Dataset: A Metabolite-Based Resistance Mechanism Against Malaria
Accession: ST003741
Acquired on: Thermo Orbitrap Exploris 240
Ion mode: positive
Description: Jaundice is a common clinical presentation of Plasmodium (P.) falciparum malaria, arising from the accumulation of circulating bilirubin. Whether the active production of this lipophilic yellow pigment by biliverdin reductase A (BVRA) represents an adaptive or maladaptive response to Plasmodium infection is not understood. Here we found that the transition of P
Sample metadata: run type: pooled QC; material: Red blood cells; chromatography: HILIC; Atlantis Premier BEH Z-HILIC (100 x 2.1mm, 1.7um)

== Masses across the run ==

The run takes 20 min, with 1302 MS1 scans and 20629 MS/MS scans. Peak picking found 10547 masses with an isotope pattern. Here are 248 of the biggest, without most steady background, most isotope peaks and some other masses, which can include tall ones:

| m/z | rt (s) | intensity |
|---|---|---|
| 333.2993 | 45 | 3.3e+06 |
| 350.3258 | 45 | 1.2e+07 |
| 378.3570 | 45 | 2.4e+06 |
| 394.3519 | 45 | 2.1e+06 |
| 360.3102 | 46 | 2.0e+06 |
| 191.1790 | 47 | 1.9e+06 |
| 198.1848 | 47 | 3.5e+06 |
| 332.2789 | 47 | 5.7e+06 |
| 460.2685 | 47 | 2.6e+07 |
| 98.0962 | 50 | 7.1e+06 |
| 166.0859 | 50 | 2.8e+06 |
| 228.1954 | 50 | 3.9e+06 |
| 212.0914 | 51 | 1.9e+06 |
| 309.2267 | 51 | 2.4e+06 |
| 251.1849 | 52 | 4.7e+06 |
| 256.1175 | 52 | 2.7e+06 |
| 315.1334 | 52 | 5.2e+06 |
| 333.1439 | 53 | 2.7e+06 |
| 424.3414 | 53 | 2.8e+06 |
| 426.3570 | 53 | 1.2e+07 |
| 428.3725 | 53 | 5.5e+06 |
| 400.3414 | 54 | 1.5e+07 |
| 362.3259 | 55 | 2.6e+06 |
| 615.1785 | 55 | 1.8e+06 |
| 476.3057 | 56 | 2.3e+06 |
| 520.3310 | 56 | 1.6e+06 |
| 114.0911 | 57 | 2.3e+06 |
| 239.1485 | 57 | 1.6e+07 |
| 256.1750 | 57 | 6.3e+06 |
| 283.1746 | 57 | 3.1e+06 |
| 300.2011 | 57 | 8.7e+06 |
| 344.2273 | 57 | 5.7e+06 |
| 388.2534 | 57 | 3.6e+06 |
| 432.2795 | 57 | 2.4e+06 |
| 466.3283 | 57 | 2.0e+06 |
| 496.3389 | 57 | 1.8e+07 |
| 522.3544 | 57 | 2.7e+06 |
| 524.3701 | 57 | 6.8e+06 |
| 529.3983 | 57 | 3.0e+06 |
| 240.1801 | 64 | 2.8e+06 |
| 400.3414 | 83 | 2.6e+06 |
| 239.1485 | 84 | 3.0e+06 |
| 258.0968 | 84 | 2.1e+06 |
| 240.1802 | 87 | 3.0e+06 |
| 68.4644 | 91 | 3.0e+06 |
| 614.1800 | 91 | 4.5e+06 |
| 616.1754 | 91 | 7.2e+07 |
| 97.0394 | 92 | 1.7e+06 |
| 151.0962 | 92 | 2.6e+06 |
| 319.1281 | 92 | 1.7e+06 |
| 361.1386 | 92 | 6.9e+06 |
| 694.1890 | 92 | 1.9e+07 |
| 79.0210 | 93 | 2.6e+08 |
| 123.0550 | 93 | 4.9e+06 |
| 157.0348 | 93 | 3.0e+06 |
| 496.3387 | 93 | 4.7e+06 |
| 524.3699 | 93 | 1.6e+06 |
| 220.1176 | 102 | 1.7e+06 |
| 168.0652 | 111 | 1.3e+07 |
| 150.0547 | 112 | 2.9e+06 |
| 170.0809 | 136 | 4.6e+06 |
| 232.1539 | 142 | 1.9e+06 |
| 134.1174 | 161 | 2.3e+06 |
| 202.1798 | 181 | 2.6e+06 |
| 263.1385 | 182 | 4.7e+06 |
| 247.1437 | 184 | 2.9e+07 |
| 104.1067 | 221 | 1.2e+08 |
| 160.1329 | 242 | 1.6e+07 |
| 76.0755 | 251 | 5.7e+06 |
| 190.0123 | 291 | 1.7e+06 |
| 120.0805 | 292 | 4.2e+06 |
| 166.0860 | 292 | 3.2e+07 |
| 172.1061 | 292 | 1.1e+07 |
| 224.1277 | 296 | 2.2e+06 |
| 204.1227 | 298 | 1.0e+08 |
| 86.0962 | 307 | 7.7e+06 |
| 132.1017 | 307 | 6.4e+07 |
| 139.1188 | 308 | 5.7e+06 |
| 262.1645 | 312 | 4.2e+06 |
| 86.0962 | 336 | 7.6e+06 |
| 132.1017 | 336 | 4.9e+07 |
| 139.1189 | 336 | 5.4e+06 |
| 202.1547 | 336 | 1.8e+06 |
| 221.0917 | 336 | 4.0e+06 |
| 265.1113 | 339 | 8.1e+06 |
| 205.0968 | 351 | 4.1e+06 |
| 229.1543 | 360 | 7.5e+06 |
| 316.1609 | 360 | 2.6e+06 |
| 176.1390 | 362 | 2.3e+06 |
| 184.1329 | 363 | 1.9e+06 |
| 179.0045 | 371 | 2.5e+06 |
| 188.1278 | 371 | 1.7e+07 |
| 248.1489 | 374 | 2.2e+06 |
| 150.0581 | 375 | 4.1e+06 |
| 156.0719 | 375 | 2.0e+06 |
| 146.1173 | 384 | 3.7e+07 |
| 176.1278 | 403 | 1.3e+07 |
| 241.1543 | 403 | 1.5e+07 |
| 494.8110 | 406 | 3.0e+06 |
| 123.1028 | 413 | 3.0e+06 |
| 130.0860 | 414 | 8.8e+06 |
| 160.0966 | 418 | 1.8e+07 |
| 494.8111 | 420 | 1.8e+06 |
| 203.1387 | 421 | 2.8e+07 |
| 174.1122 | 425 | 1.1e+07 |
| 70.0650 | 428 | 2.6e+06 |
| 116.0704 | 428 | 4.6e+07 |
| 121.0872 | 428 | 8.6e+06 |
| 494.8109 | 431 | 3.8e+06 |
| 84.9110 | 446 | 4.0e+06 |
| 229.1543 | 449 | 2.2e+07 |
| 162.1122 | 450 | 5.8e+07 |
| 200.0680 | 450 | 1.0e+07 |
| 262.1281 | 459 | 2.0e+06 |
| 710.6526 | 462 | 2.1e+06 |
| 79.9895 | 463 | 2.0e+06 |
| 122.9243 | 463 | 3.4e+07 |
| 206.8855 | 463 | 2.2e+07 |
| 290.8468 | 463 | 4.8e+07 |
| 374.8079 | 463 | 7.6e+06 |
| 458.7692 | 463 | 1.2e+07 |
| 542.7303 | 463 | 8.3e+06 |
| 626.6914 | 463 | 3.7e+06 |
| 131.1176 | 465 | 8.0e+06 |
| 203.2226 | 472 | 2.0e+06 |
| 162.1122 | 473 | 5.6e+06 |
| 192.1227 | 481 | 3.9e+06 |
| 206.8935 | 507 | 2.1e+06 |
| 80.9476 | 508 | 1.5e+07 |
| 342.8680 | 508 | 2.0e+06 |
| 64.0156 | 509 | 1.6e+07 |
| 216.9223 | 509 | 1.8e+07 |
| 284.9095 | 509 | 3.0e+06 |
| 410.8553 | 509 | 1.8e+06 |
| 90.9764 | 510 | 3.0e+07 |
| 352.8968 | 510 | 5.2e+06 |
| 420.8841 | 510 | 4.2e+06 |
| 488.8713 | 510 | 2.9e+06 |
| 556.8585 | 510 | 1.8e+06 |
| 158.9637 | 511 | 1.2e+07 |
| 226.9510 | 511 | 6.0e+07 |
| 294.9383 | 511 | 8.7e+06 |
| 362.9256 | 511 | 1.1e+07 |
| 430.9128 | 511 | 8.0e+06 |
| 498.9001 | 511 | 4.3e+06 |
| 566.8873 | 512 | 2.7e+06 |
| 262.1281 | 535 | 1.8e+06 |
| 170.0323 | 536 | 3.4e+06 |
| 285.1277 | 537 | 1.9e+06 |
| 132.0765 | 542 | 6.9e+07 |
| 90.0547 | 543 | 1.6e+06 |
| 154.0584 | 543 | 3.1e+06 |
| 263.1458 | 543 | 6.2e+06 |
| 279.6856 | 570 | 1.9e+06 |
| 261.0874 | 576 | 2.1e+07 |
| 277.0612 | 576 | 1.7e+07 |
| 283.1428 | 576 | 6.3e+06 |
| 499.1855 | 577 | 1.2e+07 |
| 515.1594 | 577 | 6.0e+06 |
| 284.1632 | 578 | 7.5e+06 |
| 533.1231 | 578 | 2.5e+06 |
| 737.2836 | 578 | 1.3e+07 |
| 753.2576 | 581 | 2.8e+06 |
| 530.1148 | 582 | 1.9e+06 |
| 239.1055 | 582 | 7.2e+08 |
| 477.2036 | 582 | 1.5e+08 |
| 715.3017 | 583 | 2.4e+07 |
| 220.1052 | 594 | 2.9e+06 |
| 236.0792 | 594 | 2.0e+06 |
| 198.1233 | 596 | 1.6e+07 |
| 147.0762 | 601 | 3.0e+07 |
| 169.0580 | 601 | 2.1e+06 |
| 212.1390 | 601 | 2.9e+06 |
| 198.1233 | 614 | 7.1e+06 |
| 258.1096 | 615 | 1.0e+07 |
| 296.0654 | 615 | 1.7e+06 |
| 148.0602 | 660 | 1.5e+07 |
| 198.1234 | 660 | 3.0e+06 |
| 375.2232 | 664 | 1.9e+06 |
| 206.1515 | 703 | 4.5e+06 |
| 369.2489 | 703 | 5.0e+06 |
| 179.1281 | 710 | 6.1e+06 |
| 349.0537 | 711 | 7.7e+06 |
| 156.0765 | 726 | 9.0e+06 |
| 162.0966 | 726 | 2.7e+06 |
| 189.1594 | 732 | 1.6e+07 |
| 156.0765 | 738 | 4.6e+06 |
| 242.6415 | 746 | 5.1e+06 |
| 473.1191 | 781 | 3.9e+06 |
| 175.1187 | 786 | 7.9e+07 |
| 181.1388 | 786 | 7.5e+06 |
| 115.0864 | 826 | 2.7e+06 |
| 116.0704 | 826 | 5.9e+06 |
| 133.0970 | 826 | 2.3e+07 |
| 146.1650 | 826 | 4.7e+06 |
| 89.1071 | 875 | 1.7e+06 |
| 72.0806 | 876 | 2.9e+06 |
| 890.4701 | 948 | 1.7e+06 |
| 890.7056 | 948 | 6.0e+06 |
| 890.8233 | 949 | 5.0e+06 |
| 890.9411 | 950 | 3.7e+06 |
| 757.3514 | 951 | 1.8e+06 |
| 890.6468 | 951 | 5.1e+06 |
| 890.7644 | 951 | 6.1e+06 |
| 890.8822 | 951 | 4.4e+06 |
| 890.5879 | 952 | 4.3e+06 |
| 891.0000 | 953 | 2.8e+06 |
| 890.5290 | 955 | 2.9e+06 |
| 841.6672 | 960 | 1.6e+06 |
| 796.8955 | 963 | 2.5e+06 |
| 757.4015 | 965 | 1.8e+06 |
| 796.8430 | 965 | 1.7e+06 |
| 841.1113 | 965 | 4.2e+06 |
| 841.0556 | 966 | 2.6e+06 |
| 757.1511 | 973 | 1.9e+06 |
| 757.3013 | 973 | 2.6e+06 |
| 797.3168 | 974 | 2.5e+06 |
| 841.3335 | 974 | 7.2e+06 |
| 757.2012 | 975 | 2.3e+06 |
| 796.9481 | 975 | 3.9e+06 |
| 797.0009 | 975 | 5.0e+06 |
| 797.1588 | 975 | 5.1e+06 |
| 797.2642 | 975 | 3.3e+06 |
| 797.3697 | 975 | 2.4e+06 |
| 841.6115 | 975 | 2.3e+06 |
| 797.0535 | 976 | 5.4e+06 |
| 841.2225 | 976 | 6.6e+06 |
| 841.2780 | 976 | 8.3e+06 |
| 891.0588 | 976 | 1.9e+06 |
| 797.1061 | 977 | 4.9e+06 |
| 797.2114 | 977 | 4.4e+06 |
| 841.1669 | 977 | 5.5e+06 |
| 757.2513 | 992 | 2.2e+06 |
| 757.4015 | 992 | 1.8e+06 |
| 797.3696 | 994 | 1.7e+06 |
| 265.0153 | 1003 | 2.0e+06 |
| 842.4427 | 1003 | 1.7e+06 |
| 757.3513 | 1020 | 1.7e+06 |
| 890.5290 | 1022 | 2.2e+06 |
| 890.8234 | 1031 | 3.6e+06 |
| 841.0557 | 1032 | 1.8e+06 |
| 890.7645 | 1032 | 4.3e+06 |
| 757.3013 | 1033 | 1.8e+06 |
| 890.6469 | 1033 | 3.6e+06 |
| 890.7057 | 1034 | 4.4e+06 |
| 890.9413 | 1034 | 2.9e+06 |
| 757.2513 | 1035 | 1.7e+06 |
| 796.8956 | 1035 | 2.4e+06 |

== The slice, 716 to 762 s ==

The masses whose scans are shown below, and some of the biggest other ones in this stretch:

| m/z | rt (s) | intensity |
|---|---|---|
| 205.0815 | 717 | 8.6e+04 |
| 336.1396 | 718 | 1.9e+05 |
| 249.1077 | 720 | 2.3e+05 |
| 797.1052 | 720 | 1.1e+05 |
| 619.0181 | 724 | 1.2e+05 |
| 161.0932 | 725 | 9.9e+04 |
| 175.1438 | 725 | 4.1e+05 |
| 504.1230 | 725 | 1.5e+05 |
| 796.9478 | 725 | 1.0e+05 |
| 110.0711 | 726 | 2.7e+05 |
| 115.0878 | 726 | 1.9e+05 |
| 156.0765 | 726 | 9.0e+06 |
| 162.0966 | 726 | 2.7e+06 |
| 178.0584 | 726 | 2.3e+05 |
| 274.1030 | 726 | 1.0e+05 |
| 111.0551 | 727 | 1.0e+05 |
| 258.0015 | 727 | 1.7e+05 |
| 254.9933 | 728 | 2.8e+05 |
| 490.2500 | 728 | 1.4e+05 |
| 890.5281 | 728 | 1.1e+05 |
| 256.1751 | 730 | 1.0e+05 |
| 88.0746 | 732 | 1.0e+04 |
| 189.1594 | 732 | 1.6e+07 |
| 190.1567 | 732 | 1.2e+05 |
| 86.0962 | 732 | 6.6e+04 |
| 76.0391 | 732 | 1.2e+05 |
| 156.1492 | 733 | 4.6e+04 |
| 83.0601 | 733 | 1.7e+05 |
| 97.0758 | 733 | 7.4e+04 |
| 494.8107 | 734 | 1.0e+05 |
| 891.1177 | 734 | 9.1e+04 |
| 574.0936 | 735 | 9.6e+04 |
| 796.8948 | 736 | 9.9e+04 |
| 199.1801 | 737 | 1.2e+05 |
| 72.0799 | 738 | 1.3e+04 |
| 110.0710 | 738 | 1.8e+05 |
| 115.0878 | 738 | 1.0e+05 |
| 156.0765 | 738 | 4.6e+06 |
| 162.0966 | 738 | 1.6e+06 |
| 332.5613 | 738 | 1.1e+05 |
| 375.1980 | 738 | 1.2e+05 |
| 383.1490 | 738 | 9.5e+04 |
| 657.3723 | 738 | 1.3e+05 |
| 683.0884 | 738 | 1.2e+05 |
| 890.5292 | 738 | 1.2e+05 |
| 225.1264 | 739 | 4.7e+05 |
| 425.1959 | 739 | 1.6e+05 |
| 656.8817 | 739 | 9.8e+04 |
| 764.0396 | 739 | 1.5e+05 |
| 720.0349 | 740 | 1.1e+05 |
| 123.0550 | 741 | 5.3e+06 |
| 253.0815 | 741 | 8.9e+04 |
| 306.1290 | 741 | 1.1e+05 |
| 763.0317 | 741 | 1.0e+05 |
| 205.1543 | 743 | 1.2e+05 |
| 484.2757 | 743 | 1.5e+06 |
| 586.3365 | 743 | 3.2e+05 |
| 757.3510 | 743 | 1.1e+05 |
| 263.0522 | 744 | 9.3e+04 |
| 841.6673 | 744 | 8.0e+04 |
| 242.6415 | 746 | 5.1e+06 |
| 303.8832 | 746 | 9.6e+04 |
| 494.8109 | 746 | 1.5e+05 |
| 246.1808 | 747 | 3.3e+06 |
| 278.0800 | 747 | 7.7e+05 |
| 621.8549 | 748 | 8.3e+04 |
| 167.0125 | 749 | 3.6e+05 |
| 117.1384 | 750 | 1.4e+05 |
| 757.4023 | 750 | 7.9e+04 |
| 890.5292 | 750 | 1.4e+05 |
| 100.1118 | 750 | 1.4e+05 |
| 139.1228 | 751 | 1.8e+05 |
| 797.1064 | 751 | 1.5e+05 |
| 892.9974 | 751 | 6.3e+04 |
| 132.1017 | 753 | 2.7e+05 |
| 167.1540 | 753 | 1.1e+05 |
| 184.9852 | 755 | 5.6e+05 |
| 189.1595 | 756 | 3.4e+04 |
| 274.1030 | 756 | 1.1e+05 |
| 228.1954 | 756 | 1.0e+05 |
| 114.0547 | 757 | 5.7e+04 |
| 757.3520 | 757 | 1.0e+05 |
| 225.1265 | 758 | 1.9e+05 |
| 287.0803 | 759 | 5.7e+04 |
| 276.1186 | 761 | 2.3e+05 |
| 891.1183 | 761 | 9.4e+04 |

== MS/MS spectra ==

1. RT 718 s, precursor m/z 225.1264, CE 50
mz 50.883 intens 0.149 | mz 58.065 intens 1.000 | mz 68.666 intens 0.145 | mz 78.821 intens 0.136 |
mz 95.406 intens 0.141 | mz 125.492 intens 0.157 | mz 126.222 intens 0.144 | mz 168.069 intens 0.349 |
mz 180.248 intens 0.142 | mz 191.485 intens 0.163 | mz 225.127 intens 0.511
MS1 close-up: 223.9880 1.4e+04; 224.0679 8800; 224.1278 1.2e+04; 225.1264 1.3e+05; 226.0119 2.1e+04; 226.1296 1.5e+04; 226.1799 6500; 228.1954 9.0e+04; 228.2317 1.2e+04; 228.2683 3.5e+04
Fragments: 168.069 C5H14NO3S+, 58.065 C3H8N+. Ion formula C8H21N2O3S+; adduct and structure open.

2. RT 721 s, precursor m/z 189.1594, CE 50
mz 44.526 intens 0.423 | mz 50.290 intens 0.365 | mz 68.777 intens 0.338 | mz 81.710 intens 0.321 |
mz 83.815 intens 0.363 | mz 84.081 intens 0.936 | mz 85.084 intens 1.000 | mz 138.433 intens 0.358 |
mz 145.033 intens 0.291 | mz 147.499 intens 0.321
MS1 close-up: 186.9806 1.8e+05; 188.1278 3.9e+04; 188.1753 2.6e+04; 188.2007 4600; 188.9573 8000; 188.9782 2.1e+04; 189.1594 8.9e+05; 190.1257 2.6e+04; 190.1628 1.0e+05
Ion formula C9H21N2O2+; adduct and structure open. Much of the strong signal is not assigned to this ion.

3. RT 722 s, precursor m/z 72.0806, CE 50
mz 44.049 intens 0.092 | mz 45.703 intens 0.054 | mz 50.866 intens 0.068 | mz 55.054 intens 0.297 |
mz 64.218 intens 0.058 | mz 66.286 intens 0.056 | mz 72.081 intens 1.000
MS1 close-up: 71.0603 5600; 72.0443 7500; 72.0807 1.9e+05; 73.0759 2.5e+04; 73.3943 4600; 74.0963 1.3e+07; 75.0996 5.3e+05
Mass differences fit NH3 to 55.054, C2H4 to 44.049. Peaks explained: 55.054 C4H7+, 44.049 C2H6N+. Likely formula C4H9N ([M+H]+, ion C4H10N+).
Structure candidates, most likely first:
- 0.22 Pyrrolidine, C1CCNC1 as [M+H]+
- 0.03 1-aminobutan-2-ol, CCC(O)CN as [M+H-H2O]+
- 0.75 none of these

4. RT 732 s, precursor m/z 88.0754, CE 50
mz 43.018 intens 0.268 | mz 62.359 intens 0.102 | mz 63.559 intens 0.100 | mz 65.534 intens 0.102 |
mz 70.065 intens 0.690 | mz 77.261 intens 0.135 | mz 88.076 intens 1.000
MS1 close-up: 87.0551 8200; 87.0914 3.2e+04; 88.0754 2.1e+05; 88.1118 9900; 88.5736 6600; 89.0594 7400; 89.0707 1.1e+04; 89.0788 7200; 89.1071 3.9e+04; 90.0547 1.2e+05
Mass differences fit H2O to 70.065, C2H7N to 43.018. Assigned product ions: 70.065 C4H8N+, 43.018 C2H3O+. Likely formula C4H9NO ([M+H]+, ion C4H10NO+).
Structure candidates for C4H9NO [M+H]+, most likely first:
- 0.24 Dimethylacetamide, CC(=O)N(C)C
- 0.07 3-aminobutan-2-one, CC(=O)C(C)N
- 0.04 pyrrolidin-3-ol, OC1CCNC1
- 0.03 2-(1-Aziridinyl)ethanol, OCCN1CC1
- 0.62 none of these

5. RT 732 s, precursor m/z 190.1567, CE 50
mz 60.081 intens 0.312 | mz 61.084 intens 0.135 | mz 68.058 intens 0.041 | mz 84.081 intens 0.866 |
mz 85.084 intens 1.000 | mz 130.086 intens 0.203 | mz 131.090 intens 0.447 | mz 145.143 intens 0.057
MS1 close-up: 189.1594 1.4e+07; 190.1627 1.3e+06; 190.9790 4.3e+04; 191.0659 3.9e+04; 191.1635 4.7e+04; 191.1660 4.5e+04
Low-mass fragments fit 130.086 C6H12NO2+, 84.081 C5H10N+, 60.081 C3H10N+. The spectrum may be mixed.

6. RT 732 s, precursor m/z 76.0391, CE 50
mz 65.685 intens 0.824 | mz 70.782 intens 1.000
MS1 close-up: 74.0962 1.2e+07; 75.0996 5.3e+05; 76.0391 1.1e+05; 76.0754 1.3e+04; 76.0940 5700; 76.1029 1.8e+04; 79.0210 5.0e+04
Best ion formula, uncertain: C2H6NO2+. This scan alone may not settle the call.

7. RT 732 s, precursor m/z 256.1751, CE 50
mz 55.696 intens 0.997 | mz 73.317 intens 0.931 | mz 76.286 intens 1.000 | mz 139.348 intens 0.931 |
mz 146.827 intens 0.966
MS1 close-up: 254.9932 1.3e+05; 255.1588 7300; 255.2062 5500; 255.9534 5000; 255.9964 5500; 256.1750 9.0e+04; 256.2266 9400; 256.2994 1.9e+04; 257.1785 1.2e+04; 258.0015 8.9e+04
Best ion formula, uncertain: C10H26NO6+. This ion alone may not settle the call. Much of the strong signal is not assigned to this ion.

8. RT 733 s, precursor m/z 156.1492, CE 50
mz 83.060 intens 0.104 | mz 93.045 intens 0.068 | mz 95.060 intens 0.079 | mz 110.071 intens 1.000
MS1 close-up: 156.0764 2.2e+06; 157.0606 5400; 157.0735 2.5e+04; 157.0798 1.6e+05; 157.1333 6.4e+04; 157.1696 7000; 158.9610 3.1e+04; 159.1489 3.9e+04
Best ion formula, uncertain: C8H18N3+. Much of the strong signal is not assigned to this ion. The spectrum may be mixed.

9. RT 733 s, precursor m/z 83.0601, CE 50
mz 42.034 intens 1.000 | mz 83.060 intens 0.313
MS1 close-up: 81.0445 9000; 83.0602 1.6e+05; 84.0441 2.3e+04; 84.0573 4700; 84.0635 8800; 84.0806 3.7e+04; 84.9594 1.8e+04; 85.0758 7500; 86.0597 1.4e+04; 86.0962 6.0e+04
Ion formula C4H7N2+; adduct and structure open. This scan alone may not settle the call.

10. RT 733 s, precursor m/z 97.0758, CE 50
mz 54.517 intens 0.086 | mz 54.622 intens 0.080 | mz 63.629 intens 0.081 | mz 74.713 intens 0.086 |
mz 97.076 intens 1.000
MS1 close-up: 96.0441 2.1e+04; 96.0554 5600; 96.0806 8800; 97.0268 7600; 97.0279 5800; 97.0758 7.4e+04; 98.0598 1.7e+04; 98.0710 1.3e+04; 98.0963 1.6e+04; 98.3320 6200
Best ion formula, uncertain: C5H9N2+. Possibly formed in the source.

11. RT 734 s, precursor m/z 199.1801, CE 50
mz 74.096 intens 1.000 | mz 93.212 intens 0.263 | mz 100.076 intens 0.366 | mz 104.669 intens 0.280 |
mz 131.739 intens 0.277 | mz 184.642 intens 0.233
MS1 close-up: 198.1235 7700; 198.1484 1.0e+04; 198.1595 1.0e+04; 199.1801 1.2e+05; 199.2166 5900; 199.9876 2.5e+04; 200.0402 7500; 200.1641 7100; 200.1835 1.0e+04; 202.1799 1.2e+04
Peaks explained: 100.076 C5H10NO+, 74.096 C4H12N+. Likely formula C11H22N2O ([M+H]+, ion C11H23N2O+). Class: Organic carbonic acids and derivatives.
Structure candidates for C11H22N2O [M+H]+, most likely first:
- 0.22 3-cyclohexyl-1,1-diethylurea, CCN(CC)C(=O)NC1CCCCC1
- 0.78 none of these

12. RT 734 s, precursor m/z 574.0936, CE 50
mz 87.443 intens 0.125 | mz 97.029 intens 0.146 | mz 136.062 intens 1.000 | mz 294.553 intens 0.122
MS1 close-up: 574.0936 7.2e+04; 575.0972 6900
Best ion formula, uncertain: C16H26N5O14P2+. Class: Purine nucleotides.

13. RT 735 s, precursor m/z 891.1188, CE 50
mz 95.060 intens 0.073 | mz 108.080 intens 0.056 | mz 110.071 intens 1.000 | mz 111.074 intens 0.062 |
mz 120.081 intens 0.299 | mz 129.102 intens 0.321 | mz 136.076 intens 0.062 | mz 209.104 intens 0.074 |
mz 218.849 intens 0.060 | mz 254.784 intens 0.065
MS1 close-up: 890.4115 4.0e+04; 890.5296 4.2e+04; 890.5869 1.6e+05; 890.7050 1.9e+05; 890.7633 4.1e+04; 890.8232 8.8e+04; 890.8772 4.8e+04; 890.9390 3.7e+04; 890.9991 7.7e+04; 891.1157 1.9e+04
Low-mass fragments fit 136.076 C8H10NO+, 129.102 C6H13N2O+, 120.081 C8H10N+, 110.071 C5H8N3+, 95.060 C5H7N2+. The spectrum may be mixed.

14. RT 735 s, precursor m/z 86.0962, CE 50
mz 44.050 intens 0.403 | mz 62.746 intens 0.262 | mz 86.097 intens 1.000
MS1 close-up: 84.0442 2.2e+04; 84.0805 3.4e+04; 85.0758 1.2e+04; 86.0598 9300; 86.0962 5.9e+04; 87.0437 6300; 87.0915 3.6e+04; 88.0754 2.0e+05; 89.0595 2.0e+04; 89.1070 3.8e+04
Mass differences fit C3H6 to 44.050. Likely formula C5H11N ([M+H]+, ion C5H12N+). This scan alone may not settle the call.
Structure candidates, most likely first:
- 0.28 Piperidine, C1CCNCC1 as [M+H]+
- 0.05 4-aminopentan-2-ol, CC(N)CC(C)O as [M+H-H2O]+
- 0.03 3-methylbutan-1-imine, CC(C)CC=N as [M+H]+
- 0.64 none of these

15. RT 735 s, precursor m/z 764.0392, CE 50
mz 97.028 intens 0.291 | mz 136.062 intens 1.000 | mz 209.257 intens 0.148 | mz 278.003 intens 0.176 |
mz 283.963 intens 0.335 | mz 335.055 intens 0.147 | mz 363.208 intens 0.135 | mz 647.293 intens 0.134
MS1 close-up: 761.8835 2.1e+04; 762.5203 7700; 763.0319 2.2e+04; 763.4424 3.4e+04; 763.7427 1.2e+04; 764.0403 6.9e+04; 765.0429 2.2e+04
Low-mass fragments fit 136.062 C5H6N5+, 97.028 C5H5O2+.

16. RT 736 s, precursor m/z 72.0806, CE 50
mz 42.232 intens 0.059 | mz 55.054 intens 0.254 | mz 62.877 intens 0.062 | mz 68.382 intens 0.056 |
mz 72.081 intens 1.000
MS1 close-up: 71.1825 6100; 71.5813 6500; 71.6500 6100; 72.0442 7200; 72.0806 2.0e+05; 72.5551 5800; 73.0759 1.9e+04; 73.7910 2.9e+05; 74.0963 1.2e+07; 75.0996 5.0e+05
Mass differences fit NH3 to 55.054. Ion formula C4H10N+; adduct and structure open. This scan alone may not settle the call.

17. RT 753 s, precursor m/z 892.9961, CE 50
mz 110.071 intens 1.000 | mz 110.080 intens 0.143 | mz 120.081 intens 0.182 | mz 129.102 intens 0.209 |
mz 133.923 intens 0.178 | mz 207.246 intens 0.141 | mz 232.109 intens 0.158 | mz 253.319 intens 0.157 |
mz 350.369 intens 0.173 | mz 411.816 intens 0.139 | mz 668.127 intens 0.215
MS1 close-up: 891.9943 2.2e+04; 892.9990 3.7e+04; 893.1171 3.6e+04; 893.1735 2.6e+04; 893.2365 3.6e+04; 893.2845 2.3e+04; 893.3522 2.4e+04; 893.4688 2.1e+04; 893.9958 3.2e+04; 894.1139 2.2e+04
Low-mass fragments fit 129.102 C6H13N2O+, 120.081 C8H10N+, 110.071 C5H8N3+. The spectrum may be mixed.

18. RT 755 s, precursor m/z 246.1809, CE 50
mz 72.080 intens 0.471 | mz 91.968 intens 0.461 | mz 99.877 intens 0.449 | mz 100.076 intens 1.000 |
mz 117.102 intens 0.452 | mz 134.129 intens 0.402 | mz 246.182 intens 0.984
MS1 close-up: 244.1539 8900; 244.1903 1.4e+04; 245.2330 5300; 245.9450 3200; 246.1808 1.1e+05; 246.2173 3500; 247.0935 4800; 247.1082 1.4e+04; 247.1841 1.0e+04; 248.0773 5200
Ion formula C11H24N3O3+; adduct and structure open. This scan alone may not settle the call.

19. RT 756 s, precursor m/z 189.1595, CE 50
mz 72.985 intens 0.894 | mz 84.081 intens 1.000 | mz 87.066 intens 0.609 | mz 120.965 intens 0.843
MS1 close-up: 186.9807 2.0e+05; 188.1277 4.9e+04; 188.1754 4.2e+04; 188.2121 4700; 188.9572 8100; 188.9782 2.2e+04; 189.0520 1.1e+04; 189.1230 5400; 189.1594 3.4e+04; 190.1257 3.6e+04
Best ion formula, uncertain: C9H21N2O2+. Much of the strong signal is not assigned to this ion. The spectrum may be mixed.

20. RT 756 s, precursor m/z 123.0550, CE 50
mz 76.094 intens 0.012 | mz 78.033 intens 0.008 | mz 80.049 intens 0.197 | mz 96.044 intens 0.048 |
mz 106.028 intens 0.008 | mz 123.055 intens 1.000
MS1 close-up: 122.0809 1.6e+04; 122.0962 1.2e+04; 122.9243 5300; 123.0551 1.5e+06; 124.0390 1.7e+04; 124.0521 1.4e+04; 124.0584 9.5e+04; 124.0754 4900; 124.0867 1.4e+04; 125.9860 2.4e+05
Mass differences fit HCN to 96.044, HNCO to 80.049. Assigned ions: 106.028 C6H4NO+, 96.044 C5H6NO+, 80.049 C5H6N+, 78.033 C5H4N+. Likely Nicotinamide, NC(=O)c1cccnc1 (C6H6N2O, [M+H]+). Class: Pyridines and derivatives.
Structure candidates for C6H6N2O [M+H]+, most likely first:
- 0.71 Nicotinamide, NC(=O)c1cccnc1
- 0.29 none of these

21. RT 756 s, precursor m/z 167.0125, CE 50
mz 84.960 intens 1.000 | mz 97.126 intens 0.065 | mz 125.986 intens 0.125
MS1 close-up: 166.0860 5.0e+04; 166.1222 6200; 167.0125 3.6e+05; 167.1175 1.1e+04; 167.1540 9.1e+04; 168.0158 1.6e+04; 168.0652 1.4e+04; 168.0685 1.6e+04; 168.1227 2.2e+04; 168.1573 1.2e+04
Reads as inorganic or metal-containing ion. This scan alone may not settle the call.

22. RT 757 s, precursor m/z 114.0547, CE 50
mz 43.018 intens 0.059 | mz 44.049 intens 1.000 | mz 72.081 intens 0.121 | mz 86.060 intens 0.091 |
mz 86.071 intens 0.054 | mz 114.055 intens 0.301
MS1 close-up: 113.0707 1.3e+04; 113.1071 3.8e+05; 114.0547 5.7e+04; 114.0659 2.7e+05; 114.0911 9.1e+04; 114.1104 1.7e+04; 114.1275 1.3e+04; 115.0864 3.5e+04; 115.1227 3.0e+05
Fragments: 86.060 C4H8NO+, 44.049 C2H6N+. Ion formula C5H8NO2+; adduct and structure open. The spectrum may be mixed.
Structure candidates, most likely first:
- 0.27 N-acetylalanine, CC(=O)NC(C)C(=O)O as [M+H-H2O]+
- 0.04 1-methylpyrrole-2,4-diol, Cn1cc(O)cc1O as [M+H]+
- 0.69 none of these

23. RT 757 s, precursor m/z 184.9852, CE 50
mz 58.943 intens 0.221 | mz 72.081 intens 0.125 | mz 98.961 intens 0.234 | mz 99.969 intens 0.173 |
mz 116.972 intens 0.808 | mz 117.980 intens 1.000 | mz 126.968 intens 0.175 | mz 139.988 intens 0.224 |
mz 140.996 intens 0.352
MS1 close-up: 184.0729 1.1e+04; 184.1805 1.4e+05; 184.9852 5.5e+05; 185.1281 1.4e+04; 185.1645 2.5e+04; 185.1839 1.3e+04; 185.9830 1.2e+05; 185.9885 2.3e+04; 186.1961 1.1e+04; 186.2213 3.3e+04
Reads as inorganic or metal-containing ion.

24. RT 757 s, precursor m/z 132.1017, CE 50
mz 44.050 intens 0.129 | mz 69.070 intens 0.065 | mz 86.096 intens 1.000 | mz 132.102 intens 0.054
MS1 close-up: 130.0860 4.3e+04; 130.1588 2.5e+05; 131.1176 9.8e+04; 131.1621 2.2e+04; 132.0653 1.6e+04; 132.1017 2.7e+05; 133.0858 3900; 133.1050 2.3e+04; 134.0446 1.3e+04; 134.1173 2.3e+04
Mass differences fit CH2O2 to 86.096. [M+H]+ of C6H13NO2; probably Leucine, CC(C)CC(N)C(=O)O or a near isomer. Class: Carboxylic acids and derivatives.

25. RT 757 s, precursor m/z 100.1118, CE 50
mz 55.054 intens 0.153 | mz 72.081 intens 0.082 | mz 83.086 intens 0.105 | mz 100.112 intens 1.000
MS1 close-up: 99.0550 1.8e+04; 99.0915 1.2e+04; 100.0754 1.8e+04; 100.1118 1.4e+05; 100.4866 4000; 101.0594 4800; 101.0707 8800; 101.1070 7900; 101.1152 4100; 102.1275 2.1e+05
Mass differences fit NH3 to 83.086, C2H4 to 72.081, C2H7N to 55.054. Peaks explained: 83.086 C6H11+, 72.081 C4H10N+, 55.054 C4H7+. Likely formula C6H13N ([M+H]+, ion C6H14N+). Class: Organonitrogen compounds.
Structure candidates for C6H13N [M+H]+, most likely first:
- 0.12 Cyclohexylamine, NC1CCCCC1
- 0.04 2,2,3,3-tetramethylaziridine, CC1(C)NC1(C)C
- 0.84 none of these

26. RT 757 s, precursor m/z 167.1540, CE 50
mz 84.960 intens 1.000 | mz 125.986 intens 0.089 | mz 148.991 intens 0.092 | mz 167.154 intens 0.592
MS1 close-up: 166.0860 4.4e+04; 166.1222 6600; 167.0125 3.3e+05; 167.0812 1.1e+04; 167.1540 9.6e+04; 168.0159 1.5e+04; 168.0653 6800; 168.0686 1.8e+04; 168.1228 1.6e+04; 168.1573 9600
Best ion formula, uncertain: C10H19N2+. Much of the strong signal is not assigned to this ion. The spectrum may be mixed.

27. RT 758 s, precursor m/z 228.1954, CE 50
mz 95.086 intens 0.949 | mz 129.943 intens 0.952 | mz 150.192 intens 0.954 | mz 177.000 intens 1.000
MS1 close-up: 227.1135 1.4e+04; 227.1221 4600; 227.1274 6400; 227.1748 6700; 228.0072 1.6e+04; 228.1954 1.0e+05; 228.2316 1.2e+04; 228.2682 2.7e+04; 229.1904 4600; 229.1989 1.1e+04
Ion formula C13H26NO2+; adduct and structure open. Much of the strong signal is not assigned to this ion.

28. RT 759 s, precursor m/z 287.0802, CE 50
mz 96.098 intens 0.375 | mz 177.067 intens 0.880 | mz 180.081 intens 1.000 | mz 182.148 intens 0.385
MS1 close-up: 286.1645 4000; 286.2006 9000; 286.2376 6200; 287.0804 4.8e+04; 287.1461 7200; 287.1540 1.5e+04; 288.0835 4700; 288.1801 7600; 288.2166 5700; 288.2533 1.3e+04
Best ion formula, uncertain: C9H21O6P2+. This scan alone may not settle the call.

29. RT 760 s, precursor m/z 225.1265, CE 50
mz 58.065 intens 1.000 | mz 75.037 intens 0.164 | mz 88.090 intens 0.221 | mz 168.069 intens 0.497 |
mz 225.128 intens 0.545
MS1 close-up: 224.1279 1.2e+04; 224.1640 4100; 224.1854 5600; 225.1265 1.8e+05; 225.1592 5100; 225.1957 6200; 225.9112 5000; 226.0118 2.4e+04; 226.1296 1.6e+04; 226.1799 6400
Fragment formulas: 168.069 C5H14NO3S+, 58.065 C3H8N+. Best ion formula, uncertain: C8H21N2O3S+.

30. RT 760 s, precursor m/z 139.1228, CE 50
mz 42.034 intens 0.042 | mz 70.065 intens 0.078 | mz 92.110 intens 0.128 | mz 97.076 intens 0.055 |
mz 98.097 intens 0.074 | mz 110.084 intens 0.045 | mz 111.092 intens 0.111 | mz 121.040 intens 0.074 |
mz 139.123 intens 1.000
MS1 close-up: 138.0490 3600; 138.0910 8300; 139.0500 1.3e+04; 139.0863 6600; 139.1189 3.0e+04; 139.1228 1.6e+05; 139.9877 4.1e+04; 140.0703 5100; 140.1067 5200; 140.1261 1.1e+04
Mass differences fit C2H4 to 111.092, C3H6 to 97.076. Assigned product ions: 111.092 C6H11N2+, 98.097 C6H12N+, 97.076 C5H9N2+, 70.065 C4H8N+. Ion formula C8H15N2+; adduct and structure open.

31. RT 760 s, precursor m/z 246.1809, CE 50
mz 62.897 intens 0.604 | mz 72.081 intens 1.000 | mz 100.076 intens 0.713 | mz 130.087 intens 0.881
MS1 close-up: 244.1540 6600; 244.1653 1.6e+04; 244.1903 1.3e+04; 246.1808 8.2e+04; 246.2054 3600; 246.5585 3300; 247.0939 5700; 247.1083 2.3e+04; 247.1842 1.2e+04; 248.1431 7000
Fragments: 130.087 C6H12NO2+, 100.076 C5H10NO+, 72.081 C4H10N+. Best ion formula, uncertain: C11H24N3O3+. Class: Carboxylic acids and derivatives.
Structure candidates for C11H23N3O3 [M+H]+, most likely first:
- 0.07 CC(=O)NCCCNCCCCNC(=O)CO (in silico)
- 0.06 Valyllysine, CC(C)C(N)C(=O)NC(CCCCN)C(=O)O
- 0.87 none of these

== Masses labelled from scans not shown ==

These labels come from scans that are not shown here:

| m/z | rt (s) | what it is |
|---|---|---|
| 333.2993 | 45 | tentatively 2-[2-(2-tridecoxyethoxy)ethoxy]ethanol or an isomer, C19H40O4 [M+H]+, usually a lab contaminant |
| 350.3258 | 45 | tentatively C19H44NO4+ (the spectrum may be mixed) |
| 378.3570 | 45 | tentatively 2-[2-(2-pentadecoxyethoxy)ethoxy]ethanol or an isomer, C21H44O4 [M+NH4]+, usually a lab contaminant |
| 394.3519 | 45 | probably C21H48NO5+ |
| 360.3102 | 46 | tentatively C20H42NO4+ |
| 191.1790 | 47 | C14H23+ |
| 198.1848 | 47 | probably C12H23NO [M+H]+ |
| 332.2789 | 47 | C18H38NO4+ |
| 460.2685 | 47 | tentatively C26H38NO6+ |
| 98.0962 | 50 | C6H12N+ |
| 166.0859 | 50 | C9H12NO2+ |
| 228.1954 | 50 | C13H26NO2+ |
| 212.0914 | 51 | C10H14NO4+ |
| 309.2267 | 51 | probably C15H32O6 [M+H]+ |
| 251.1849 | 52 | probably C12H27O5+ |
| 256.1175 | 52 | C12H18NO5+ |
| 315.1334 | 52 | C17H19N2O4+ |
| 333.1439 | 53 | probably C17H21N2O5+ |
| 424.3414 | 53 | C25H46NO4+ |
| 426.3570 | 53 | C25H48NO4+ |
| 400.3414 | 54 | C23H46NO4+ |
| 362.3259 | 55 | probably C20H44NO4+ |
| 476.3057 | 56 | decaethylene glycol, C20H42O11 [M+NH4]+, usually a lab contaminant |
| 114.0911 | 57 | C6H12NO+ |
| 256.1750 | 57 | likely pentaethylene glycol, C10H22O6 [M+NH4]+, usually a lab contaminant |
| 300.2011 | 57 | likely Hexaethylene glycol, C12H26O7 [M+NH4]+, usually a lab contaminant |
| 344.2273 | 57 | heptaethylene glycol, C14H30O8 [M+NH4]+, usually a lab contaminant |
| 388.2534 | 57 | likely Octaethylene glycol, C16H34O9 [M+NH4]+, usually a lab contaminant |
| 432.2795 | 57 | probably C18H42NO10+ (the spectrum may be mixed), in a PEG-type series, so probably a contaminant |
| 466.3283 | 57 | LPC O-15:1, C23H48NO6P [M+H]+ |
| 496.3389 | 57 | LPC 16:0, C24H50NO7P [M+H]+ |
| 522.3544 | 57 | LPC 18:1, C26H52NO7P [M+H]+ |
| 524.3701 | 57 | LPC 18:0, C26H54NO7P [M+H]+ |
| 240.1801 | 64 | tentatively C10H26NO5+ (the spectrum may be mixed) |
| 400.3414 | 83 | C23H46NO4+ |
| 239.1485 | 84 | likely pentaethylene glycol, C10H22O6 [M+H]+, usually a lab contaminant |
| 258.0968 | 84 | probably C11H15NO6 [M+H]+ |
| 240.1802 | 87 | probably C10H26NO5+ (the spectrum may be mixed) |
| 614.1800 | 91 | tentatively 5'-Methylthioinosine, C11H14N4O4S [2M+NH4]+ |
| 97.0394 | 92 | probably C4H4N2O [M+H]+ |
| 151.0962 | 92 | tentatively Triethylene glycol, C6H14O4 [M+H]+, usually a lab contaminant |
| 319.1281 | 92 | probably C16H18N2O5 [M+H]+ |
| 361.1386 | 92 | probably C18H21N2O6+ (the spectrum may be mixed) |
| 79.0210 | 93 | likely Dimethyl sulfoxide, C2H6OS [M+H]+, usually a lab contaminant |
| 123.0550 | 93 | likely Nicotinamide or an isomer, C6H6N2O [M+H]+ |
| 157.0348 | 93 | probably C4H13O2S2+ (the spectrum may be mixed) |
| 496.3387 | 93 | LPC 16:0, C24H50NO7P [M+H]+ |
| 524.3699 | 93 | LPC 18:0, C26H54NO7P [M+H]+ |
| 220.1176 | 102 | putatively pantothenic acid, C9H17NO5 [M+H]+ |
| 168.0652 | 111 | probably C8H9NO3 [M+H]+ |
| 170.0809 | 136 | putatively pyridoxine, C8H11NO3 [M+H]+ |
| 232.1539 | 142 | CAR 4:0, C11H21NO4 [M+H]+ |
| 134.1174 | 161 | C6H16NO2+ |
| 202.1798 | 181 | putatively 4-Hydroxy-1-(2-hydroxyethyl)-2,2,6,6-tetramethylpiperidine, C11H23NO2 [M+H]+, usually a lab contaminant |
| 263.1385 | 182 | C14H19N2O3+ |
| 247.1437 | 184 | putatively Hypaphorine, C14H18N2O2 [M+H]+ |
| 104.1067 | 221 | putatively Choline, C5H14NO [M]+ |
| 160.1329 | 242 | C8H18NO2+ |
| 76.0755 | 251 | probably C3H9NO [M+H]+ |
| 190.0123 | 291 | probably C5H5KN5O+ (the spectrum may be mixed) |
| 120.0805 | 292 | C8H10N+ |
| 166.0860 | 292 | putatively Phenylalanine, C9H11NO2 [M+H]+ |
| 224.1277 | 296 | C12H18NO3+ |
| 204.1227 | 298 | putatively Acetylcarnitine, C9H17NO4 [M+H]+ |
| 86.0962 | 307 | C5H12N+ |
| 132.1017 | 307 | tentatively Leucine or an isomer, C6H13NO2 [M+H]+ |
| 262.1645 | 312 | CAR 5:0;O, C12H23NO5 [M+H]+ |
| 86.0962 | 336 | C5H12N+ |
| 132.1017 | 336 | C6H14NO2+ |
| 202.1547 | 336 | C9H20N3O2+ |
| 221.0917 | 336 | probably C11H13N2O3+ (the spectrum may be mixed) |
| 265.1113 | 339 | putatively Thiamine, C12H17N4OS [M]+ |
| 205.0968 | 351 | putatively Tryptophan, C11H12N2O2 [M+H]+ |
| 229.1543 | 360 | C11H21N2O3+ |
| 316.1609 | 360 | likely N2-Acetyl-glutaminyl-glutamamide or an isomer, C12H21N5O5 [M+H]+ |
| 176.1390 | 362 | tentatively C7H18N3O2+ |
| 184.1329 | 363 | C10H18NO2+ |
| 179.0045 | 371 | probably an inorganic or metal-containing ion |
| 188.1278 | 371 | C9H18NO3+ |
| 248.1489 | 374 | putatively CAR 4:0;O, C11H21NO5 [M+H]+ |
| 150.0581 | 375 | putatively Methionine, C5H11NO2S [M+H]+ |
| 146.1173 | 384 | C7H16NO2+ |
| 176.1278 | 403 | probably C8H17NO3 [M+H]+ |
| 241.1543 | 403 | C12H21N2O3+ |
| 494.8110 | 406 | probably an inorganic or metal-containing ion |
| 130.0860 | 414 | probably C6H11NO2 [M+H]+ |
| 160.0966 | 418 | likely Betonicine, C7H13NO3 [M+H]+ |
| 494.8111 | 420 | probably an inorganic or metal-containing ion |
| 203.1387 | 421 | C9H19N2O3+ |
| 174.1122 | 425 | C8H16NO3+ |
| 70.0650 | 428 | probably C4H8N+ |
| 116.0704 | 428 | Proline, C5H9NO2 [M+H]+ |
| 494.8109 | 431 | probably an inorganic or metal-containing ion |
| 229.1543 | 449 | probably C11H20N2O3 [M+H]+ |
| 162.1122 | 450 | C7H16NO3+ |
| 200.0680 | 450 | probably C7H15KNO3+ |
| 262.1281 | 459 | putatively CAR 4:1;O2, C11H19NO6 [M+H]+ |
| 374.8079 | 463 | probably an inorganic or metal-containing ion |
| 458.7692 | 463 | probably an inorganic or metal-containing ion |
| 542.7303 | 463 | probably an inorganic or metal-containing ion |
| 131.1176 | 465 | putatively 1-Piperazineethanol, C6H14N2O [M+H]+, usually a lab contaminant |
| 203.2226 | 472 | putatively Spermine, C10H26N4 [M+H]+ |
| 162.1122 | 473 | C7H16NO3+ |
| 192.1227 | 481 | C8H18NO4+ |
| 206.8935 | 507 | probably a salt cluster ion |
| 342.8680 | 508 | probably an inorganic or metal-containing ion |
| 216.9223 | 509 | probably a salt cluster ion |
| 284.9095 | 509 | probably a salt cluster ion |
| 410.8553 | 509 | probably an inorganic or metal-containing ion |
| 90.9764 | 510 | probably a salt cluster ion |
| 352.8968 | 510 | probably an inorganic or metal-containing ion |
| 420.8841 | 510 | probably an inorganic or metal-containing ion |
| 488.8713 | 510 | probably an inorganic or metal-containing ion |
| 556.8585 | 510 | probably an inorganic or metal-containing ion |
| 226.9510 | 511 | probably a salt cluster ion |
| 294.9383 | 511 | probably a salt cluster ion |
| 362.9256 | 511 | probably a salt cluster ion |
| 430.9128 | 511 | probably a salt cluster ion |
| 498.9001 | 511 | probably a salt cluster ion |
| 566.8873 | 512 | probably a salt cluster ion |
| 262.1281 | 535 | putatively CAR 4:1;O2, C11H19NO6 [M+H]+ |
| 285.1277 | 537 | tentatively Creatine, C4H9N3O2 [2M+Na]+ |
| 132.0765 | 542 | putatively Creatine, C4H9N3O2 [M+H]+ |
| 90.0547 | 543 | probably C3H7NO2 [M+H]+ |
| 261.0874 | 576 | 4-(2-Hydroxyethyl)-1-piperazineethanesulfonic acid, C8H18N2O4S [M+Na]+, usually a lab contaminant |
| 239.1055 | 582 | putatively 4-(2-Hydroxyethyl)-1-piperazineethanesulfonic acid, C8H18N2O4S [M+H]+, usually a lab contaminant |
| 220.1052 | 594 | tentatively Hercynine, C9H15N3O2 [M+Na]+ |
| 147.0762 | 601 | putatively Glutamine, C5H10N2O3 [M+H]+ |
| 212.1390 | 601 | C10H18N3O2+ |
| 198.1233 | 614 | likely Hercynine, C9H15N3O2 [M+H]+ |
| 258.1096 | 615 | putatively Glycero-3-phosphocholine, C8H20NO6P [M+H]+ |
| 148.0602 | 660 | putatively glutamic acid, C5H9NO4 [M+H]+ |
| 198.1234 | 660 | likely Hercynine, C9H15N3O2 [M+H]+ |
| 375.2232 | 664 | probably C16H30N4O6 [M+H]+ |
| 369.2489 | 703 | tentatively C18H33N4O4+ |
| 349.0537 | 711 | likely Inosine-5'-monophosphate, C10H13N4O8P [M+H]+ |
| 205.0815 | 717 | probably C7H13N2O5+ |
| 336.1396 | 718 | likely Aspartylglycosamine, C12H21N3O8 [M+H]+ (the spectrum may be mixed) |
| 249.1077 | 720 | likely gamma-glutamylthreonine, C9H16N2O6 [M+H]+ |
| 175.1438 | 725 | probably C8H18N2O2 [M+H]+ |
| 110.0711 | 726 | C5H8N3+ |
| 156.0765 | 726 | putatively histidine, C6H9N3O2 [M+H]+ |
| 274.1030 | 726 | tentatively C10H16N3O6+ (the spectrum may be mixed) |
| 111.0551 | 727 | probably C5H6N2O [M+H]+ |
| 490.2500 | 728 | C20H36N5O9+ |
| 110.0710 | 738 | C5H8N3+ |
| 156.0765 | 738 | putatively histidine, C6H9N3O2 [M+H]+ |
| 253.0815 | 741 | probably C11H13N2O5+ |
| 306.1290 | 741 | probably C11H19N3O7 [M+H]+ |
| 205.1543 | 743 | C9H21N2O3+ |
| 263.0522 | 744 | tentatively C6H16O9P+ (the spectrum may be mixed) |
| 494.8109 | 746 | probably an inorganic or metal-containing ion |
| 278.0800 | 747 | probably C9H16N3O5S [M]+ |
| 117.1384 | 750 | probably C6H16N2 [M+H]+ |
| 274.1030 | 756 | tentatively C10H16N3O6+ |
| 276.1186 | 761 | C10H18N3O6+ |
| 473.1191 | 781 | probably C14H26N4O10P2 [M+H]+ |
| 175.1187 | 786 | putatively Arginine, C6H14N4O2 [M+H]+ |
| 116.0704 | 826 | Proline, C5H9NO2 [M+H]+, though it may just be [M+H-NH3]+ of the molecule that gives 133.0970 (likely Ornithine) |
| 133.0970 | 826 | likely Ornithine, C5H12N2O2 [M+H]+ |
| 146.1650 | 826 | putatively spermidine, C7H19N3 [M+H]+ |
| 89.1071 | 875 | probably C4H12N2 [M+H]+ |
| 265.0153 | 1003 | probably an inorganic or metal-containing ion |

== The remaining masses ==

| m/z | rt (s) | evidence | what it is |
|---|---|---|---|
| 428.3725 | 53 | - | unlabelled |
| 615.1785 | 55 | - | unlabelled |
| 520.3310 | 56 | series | likely an ethoxylated polymer, in a series 44.026 Da apart in neutral mass |
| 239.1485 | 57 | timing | probably [M+H]+ of the molecule that gives 256.1750 (likely pentaethylene glycol), usually a lab contaminant |
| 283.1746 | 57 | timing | probably [M+H]+ of the molecule that gives 300.2011 (likely Hexaethylene glycol), usually a lab contaminant |
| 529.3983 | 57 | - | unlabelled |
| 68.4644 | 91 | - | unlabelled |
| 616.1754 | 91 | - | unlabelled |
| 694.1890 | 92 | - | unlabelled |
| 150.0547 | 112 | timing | probably [M+H-H2O]+ of the molecule that gives 168.0652 (C8H9NO3) |
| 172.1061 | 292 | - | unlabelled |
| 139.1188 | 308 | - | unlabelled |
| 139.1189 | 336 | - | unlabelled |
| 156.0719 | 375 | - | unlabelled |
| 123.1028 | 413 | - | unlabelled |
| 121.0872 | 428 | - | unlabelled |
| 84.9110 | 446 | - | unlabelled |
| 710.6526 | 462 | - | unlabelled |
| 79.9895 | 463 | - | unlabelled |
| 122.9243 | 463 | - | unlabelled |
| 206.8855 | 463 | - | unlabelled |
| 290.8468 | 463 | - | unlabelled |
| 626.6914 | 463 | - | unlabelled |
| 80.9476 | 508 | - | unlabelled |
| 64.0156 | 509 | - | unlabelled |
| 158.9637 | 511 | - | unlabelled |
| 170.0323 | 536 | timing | probably [M+K]+ of the molecule that gives 285.1277 (tentatively Creatine) |
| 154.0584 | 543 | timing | probably [M+Na]+ of the molecule that gives 132.0765 (putatively Creatine) |
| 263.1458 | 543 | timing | probably [2M+H]+ of the molecule that gives 132.0765 (putatively Creatine) |
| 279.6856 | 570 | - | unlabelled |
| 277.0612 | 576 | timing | probably [M+K]+ of the molecule that gives 261.0874 (C8H18N2O4S), usually a lab contaminant |
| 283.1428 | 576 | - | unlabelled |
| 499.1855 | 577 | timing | probably [2M+Na]+ of the molecule that gives 261.0874 (C8H18N2O4S), usually a lab contaminant |
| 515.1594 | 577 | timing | probably [2M+K]+ of the molecule that gives 261.0874 (C8H18N2O4S), usually a lab contaminant |
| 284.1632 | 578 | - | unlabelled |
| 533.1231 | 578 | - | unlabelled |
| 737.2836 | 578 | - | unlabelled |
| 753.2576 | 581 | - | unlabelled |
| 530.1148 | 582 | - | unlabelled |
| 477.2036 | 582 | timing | probably [2M+H]+ of the molecule that gives 239.1055 (C8H18N2O4S), usually a lab contaminant |
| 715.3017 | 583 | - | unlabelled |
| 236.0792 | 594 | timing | probably [M+K]+ of the molecule that gives 220.1052 (tentatively Hercynine) |
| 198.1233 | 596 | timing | probably [M+H]+ of the molecule that gives 220.1052 (tentatively Hercynine) |
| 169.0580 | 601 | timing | probably [M+Na]+ of the molecule that gives 147.0762 (putatively Glutamine) |
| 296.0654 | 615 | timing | probably [M+K]+ of the molecule that gives 258.1096 (putatively Glycero-3-phosphocholine) |
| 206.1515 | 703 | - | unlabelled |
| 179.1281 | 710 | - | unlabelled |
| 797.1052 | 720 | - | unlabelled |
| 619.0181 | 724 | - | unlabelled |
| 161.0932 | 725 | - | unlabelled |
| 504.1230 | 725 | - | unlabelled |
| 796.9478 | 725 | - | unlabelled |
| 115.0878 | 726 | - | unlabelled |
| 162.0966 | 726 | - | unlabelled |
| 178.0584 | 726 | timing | probably [M+Na]+ of the molecule that gives 156.0765 (putatively histidine) |
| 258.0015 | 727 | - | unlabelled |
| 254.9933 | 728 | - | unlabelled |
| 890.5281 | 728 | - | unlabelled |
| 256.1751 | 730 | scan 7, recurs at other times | tentatively C10H26NO6+ (the spectrum may be mixed) (perhaps background, or a peak's tail) |
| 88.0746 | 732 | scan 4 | probably C4H9NO [M+H]+ |
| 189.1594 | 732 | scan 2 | probably C9H21N2O2+ (the spectrum may be mixed) |
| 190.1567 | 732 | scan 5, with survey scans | probably an isotope peak of 189.1594 |
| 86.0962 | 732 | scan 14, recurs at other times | probably C5H11N [M+H]+ (perhaps background, or a peak's tail) |
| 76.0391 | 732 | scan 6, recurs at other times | tentatively C2H6NO2+ (perhaps background, or a peak's tail) |
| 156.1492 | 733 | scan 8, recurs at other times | tentatively C8H18N3+ (the spectrum may be mixed) (perhaps background, or a peak's tail) |
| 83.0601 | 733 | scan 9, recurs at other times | probably C4H7N2+ (perhaps background, or a peak's tail) |
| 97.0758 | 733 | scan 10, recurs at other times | tentatively C5H9N2+ (perhaps background, or a peak's tail) |
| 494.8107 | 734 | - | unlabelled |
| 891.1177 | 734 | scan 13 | unlabelled |
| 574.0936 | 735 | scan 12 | tentatively C16H26N5O14P2+ |
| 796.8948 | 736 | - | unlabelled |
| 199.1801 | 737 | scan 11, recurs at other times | probably C11H22N2O [M+H]+ (perhaps background, or a peak's tail) |
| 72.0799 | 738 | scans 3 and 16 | probably C4H9N [M+H]+ |
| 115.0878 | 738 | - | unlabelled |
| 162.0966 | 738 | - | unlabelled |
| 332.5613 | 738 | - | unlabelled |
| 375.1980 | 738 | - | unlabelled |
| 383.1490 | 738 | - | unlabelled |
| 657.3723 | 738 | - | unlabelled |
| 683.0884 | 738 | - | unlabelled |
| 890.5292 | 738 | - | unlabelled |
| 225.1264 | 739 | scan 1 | C8H21N2O3S+ |
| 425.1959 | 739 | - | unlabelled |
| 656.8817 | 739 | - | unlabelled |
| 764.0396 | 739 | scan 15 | unlabelled |
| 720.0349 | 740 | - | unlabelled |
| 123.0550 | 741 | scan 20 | likely Nicotinamide, C6H6N2O [M+H]+ |
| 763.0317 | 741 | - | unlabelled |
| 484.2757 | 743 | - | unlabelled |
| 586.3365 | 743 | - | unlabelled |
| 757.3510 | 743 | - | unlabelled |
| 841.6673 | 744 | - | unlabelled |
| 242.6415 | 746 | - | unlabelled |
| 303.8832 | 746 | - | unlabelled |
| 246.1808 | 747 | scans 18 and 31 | probably C11H24N3O3+ |
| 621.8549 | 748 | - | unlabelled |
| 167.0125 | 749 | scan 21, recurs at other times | probably an inorganic or metal-containing ion (perhaps background, or a peak's tail) |
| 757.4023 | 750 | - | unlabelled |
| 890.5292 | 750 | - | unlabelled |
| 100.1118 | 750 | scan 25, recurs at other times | probably C6H13N [M+H]+ (perhaps background, or a peak's tail) |
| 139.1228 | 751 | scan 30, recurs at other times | C8H15N2+ (perhaps background, or a peak's tail) |
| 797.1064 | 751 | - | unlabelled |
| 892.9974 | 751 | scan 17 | unlabelled |
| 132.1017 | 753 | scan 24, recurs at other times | likely Leucine or an isomer, C6H13NO2 [M+H]+ (perhaps background, or a peak's tail) |
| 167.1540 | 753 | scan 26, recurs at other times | tentatively C10H19N2+ (the spectrum may be mixed) (perhaps background, or a peak's tail) |
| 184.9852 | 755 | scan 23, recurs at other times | probably an inorganic or metal-containing ion (perhaps background, or a peak's tail) |
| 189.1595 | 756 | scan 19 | tentatively C9H21N2O2+ (the spectrum may be mixed) |
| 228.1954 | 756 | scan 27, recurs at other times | probably C13H26NO2+ (the spectrum may be mixed) (perhaps background, or a peak's tail) |
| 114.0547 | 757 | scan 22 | C5H8NO2+ (the spectrum may be mixed) |
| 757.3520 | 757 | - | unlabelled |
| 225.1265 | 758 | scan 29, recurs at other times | tentatively C8H21N2O3S+ (perhaps background, or a peak's tail) |
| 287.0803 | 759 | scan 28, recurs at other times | tentatively C9H21O6P2+ (perhaps background, or a peak's tail) |
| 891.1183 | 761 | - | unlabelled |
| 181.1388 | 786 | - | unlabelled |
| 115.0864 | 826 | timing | probably [M+H-H2O]+ of the molecule that gives 133.0970 (likely Ornithine) |
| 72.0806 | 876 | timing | probably [M+H-NH3]+ of the molecule that gives 89.1071 (C4H12N2) |
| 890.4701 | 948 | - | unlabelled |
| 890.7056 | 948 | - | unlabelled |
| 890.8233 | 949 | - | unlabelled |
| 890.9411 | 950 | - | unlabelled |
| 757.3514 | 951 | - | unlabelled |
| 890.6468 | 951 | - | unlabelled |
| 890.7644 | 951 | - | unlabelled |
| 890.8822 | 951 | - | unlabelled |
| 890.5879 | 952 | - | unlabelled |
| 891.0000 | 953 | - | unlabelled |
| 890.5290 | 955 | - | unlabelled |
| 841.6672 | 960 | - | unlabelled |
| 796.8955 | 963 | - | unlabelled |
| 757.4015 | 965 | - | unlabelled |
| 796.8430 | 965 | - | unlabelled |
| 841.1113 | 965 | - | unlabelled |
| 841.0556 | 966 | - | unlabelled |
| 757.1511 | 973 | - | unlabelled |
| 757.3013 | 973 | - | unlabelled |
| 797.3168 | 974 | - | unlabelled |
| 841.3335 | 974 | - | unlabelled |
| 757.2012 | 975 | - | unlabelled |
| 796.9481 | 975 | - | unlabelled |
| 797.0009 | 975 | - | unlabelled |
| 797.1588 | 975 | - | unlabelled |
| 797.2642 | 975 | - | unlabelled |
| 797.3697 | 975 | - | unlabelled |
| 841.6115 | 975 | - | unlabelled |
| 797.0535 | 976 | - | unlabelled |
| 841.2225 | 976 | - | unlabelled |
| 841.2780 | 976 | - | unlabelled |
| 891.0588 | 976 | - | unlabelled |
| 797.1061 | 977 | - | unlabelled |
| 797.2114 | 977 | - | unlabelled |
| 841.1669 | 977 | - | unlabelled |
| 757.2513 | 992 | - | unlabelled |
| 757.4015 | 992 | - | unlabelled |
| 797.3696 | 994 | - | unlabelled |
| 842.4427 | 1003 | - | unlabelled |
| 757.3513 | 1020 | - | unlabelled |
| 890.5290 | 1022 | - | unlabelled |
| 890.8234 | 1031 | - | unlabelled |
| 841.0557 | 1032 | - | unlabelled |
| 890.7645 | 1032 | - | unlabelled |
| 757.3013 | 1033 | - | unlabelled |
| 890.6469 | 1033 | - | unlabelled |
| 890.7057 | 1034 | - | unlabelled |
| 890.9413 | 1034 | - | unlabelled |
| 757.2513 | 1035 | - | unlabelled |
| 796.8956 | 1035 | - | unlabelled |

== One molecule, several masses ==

- At 57 s, 2 masses probably come from one molecule, likely Hexaethylene glycol (C12H26O7), usually a lab contaminant: 300.2011 [M+NH4]+ and 283.1746 [M+H]+.
- At 57 s, 2 masses probably come from one molecule, likely pentaethylene glycol (C10H22O6), usually a lab contaminant: 256.1750 [M+NH4]+ and 239.1485 [M+H]+.
- At 111 s, 2 masses probably come from one molecule, C8H9NO3: 168.0652 [M+H]+ and 150.0547 [M+H-H2O]+.
- At 537 s, 2 masses probably come from one molecule, tentatively Creatine (C4H9N3O2): 285.1277 [2M+Na]+ and 170.0323 [M+K]+.
- At 542 s, 3 masses probably come from one molecule, putatively Creatine (C4H9N3O2): 132.0765 [M+H]+, 154.0584 [M+Na]+ and 263.1458 [2M+H]+.
- At 576 s, 4 masses probably come from one molecule, 4-(2-Hydroxyethyl)-1-piperazineethanesulfonic acid (C8H18N2O4S), usually a lab contaminant: 261.0874 [M+Na]+, 277.0612 [M+K]+, 499.1855 [2M+Na]+ and 515.1594 [2M+K]+.
- At 582 s, 2 masses probably come from one molecule, putatively 4-(2-Hydroxyethyl)-1-piperazineethanesulfonic acid (C8H18N2O4S), usually a lab contaminant: 239.1055 [M+H]+ and 477.2036 [2M+H]+.
- At 594 s, 3 masses probably come from one molecule, tentatively Hercynine (C9H15N3O2): 220.1052 [M+Na]+, 198.1233 [M+H]+ and 236.0792 [M+K]+.
- At 601 s, 2 masses probably come from one molecule, putatively Glutamine (C5H10N2O3): 147.0762 [M+H]+ and 169.0580 [M+Na]+.
- At 615 s, 2 masses probably come from one molecule, putatively Glycero-3-phosphocholine (C8H20NO6P): 258.1096 [M+H]+ and 296.0654 [M+K]+.
- At 726 s, 2 masses probably come from one molecule, putatively histidine (C6H9N3O2): 156.0765 [M+H]+ and 178.0584 [M+Na]+.
- At 826 s, 2 masses probably come from one molecule, likely Ornithine (C5H12N2O2): 133.0970 [M+H]+ and 115.0864 [M+H-H2O]+.
- At 875 s, 2 masses probably come from one molecule, C4H12N2: 89.1071 [M+H]+ and 72.0806 [M+H-NH3]+.